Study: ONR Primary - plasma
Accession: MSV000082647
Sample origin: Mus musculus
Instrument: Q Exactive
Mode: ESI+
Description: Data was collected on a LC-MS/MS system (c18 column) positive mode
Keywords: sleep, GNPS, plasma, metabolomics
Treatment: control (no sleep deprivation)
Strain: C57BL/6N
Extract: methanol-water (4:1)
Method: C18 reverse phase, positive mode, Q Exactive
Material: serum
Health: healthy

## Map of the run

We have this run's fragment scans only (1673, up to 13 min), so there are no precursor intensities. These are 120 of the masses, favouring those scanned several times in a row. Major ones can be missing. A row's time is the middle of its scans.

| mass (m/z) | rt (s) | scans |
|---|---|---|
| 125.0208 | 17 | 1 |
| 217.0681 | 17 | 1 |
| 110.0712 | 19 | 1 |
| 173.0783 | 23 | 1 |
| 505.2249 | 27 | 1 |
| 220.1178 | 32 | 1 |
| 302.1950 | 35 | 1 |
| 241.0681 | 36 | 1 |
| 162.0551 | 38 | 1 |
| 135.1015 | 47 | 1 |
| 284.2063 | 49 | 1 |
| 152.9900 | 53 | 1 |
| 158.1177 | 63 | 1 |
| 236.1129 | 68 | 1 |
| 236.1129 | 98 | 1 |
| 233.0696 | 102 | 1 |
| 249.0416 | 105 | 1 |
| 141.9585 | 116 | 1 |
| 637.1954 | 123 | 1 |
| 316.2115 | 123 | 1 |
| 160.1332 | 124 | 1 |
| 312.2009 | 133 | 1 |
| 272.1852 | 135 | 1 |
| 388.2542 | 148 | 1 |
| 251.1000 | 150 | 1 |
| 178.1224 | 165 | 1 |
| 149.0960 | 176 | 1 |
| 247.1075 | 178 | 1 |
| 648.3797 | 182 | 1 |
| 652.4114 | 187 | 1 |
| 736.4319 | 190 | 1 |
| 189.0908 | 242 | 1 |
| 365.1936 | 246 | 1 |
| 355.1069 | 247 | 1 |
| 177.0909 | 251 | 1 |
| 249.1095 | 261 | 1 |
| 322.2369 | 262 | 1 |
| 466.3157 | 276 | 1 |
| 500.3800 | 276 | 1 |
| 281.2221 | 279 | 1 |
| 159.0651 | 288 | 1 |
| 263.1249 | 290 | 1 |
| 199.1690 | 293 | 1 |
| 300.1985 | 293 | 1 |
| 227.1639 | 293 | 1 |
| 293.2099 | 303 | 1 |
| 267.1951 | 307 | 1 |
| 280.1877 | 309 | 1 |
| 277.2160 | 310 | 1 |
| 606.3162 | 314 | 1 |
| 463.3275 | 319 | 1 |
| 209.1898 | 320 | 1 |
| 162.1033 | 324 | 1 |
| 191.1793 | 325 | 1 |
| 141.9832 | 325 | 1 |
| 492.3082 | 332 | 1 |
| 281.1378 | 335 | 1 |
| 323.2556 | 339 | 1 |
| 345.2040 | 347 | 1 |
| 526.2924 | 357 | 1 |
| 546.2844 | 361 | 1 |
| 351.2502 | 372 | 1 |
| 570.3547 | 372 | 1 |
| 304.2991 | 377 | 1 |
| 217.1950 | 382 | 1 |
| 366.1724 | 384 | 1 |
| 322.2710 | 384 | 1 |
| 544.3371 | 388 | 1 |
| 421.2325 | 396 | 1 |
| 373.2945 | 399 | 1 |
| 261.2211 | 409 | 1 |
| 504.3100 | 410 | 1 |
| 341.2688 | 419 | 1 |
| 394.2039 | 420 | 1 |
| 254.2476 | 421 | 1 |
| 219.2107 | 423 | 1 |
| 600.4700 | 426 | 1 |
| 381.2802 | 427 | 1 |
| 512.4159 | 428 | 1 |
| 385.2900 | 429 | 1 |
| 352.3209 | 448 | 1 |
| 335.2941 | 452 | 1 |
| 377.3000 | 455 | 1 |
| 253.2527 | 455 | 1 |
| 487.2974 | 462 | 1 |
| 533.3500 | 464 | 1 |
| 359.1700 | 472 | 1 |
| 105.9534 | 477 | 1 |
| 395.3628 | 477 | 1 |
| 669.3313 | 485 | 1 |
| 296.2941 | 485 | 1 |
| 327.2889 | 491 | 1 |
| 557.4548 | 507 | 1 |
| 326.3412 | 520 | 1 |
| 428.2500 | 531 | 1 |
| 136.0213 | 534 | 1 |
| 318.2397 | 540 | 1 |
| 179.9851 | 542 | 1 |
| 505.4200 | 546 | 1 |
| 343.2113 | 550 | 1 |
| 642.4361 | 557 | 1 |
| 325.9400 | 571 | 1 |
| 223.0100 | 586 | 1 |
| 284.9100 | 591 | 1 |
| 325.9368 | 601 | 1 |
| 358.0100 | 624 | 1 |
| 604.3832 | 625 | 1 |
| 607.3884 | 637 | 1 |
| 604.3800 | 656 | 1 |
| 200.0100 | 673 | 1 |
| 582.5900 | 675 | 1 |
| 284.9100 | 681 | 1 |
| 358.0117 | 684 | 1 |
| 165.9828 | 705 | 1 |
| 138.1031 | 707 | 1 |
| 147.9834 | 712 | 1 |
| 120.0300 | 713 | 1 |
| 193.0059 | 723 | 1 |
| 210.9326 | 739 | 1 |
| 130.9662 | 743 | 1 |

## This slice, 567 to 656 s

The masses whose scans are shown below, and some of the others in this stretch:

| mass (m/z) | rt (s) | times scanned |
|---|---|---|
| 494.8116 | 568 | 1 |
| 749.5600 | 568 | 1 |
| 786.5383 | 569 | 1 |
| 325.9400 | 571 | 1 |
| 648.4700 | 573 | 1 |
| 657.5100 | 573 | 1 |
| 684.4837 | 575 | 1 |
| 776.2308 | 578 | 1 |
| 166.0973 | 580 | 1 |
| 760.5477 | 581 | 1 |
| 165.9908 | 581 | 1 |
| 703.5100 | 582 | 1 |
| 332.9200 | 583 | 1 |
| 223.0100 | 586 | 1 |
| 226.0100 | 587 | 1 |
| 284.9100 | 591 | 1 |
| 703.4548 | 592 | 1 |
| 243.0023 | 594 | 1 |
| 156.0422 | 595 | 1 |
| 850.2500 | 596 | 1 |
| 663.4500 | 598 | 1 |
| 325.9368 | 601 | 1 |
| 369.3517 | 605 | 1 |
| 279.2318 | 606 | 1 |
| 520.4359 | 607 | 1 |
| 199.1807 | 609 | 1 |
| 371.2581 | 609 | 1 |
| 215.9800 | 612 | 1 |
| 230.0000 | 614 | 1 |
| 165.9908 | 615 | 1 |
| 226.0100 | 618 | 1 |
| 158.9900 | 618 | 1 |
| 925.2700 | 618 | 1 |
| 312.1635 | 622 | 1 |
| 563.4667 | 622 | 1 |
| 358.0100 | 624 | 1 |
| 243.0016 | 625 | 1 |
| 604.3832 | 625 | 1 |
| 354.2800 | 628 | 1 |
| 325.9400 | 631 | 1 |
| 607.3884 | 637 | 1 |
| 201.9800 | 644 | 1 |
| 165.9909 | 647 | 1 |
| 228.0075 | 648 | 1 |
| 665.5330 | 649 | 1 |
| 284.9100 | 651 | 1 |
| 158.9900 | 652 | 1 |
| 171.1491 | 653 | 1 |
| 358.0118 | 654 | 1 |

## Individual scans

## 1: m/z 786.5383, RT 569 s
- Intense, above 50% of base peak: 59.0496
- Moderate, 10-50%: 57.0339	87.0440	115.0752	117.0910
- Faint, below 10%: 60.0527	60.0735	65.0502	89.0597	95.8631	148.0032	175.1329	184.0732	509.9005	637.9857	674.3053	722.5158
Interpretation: Low-mass fragments fit 117.0910 C6H13O2+, 115.0752 C6H11O2+, 89.0597 C4H9O2+, 87.0440 C4H7O2+, 59.0496 C3H7O+, 57.0339 C3H5O+.

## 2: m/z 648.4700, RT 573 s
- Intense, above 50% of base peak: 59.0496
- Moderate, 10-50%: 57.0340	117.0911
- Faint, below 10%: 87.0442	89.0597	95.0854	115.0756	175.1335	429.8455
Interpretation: Formula candidates: C34H66NO10+, score 0.13. Low-mass fragments fit 117.0911 C6H13O2+, 87.0442 C4H7O2+, 59.0496 C3H7O+, 57.0340 C3H5O+.

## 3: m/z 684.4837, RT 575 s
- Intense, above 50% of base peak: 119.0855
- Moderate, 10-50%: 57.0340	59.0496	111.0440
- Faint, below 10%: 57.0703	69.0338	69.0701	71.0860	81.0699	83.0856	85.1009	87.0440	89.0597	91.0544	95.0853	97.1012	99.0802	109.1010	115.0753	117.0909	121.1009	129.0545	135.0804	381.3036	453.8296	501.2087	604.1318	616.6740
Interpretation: Formula candidates: C41H66NO7+, score 0.64. The first would be C41H65NO7 as [M+H]+. Assuming C41H66NO7+: fragments: 119.0855 C9H11+, 111.0440 C6H7O2+, 109.1010 C8H13+, 95.0853 C7H11+, 83.0856 C6H11+, 81.0699 C6H9+, 69.0701 C5H9+, 59.0496 C3H7O+, 57.0703 C4H9+, 57.0340 C3H5O+.

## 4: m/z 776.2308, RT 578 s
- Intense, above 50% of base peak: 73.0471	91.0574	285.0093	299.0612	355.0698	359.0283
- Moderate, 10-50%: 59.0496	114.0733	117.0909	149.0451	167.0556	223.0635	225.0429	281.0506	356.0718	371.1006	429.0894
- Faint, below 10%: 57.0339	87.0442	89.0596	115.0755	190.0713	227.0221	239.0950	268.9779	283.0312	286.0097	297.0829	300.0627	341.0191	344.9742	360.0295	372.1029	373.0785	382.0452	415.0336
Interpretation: Low-mass fragments fit 117.0909 C6H13O2+, 59.0496 C3H7O+, 57.0339 C3H5O+.

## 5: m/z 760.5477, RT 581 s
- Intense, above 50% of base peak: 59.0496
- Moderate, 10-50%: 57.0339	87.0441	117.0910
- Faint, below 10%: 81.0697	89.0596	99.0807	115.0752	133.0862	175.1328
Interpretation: Low-mass fragments fit 117.0910 C6H13O2+, 115.0752 C6H11O2+, 89.0596 C4H9O2+, 87.0441 C4H7O2+, 59.0496 C3H7O+, 57.0339 C3H5O+.

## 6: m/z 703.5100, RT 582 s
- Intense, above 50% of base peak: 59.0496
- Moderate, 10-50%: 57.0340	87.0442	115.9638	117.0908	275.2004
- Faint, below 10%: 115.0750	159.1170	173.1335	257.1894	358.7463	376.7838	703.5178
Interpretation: Formula candidates: C37H71N2O10+, score 0.49. Low-mass fragments fit 159.1170 C12H15+, 117.0908 C6H13O2+, 115.0750 C6H11O2+, 87.0442 C4H7O2+, 59.0496 C3H7O+, 57.0340 C3H5O+.

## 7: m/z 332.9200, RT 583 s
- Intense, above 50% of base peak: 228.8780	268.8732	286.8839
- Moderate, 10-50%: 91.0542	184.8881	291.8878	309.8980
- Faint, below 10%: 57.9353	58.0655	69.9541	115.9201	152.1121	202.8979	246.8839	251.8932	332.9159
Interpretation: Likely inorganic or metal-containing ion. Estimated probability 0.80.

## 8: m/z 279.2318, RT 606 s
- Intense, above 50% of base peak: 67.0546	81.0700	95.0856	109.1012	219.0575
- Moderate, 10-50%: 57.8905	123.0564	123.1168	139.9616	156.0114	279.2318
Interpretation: Composition C18H31O2+; not identified further. Estimated probability 1.00. Class: Fatty Acyls.
Peaks:
  67.0546 C5H7+
  81.0700 C6H9+
  95.0856 C7H11+
  109.1012 C8H13+
  123.1168 C9H15+
  279.2318 precursor

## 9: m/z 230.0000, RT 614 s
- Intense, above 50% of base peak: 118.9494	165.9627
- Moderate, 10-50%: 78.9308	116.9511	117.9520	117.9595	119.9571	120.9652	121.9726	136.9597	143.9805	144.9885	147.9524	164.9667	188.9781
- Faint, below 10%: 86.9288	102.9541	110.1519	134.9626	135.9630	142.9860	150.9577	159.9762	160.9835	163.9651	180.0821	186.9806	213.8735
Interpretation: Likely inorganic or metal-containing ion. Estimated probability 0.80.

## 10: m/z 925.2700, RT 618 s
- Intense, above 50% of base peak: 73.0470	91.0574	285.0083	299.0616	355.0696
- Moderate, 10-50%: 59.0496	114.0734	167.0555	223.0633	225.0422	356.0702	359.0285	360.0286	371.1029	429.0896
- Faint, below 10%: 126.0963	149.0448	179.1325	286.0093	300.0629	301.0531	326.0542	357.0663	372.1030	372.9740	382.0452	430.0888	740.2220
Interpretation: Likely siloxane background ion. Estimated probability 0.95.

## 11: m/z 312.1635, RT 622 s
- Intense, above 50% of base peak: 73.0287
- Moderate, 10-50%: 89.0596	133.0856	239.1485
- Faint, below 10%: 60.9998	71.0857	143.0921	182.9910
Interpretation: Ion C12H26NO8+, likely [M+NH4]+ of C12H22O8; structure open. Estimated probability 0.79.
Chance of each structure for C12H22O8 [M+NH4]+:
  0.16 O=COCCOCCOCCOCCOCCOC=O (in silico)
  0.05 O=C(O)CCOCCOCCOCCOCCC(=O)O
  0.79 none of these
Peaks:
  71.0857 C5H11+
  73.0287 C3H5O2+
  89.0596 C4H9O2+
  133.0856 C6H13O3+
  239.1485 C10H23O6+ (loss of C2H3NO2)

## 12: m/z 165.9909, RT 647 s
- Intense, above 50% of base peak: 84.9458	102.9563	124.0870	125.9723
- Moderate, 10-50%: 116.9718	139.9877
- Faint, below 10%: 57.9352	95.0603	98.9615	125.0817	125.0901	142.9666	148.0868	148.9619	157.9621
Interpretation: Likely inorganic or metal-containing ion. Estimated probability 0.80.

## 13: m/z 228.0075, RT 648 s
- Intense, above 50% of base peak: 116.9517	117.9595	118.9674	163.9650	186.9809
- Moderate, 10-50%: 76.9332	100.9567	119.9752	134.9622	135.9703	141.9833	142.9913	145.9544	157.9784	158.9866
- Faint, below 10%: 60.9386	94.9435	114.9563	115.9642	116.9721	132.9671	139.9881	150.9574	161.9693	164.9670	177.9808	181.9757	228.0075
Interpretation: Likely inorganic or metal-containing ion. Estimated probability 0.80.

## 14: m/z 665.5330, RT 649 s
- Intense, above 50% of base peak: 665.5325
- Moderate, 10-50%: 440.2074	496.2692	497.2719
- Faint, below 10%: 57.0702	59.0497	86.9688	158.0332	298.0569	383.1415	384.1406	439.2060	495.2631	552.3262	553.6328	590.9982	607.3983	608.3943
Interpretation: Best ion formula, uncertain: C38H74NaO7+. This ion alone may not settle the call.

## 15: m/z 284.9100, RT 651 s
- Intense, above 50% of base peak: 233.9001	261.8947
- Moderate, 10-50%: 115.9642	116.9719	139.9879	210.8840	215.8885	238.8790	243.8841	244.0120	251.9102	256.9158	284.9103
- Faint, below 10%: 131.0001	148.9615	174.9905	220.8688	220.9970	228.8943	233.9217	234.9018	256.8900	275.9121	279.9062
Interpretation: Likely inorganic or metal-containing ion. Estimated probability 0.80.

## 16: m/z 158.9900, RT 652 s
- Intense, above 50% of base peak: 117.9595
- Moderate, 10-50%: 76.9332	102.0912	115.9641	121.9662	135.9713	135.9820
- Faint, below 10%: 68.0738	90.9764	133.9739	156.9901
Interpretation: Likely inorganic or metal-containing ion. Estimated probability 0.80.

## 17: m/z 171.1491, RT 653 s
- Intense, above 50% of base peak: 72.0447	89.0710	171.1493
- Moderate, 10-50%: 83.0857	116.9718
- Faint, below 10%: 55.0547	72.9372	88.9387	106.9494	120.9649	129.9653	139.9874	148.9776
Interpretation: Tentatively 3-Cyclohexyl-1,1-dimethylurea, CN(C)C(=O)NC1CCCCC1 (C9H18N2O, [M+H]+). Estimated probability 0.52.
Chance of each structure for C9H18N2O [M+H]+:
  0.52 3-Cyclohexyl-1,1-dimethylurea, CN(C)C(=O)NC1CCCCC1
  0.48 none of these
Peaks:
  72.0447 C3H6NO+ (loss of C6H13N)
  83.0857 C6H11+ (loss of C3H8N2O)
  89.0710 C3H9N2O+ (loss of C6H10)
  171.1493 precursor

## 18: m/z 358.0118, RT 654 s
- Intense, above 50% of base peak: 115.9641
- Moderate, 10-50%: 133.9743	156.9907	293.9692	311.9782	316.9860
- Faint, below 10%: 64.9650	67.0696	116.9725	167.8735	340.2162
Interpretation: Likely inorganic or metal-containing ion. Estimated probability 0.80.

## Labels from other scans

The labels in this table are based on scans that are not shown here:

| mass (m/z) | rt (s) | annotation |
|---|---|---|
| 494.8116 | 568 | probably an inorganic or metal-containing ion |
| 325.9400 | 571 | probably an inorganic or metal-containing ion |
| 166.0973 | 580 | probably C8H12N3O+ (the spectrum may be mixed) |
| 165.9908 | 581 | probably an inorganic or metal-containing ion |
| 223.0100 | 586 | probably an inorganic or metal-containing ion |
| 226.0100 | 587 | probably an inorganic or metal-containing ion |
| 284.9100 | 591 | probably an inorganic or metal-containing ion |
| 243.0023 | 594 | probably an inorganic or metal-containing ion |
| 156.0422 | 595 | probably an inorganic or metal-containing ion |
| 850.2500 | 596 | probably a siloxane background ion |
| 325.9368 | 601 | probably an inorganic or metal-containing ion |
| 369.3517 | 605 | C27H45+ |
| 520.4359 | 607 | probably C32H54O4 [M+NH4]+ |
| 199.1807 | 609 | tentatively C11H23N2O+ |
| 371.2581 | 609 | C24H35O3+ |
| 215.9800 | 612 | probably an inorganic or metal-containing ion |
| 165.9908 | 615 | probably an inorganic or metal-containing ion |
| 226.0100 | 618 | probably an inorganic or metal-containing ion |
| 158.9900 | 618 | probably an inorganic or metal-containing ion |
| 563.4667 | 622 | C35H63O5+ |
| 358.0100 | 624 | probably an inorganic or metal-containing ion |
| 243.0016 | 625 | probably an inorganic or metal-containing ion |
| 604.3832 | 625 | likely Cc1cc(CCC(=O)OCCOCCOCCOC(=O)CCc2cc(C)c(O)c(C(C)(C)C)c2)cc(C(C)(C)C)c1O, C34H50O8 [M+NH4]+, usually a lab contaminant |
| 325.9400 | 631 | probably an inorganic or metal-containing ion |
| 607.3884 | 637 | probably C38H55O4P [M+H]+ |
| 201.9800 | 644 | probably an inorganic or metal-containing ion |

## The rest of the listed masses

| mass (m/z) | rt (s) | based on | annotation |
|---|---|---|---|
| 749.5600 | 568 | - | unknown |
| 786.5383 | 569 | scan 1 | unknown |
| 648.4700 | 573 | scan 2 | unknown |
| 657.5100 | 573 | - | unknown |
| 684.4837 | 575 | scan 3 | unknown |
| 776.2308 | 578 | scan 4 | unknown |
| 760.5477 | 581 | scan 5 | unknown |
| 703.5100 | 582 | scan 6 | unknown |
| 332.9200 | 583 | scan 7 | probably an inorganic or metal-containing ion |
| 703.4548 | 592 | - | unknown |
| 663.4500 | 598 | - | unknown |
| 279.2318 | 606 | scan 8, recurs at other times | C18H31O2+ (perhaps background, or a peak's tail) |
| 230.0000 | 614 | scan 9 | probably an inorganic or metal-containing ion |
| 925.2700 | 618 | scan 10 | probably a siloxane background ion |
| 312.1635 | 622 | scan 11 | probably C12H22O8 [M+NH4]+ |
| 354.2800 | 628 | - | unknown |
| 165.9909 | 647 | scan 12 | probably an inorganic or metal-containing ion |
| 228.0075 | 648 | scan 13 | probably an inorganic or metal-containing ion |
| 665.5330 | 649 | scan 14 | tentatively C38H74NaO7+ |
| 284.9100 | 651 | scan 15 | probably an inorganic or metal-containing ion |
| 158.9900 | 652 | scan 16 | probably an inorganic or metal-containing ion |
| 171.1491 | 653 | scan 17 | tentatively 3-Cyclohexyl-1,1-dimethylurea, C9H18N2O [M+H]+ |
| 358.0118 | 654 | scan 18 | probably an inorganic or metal-containing ion |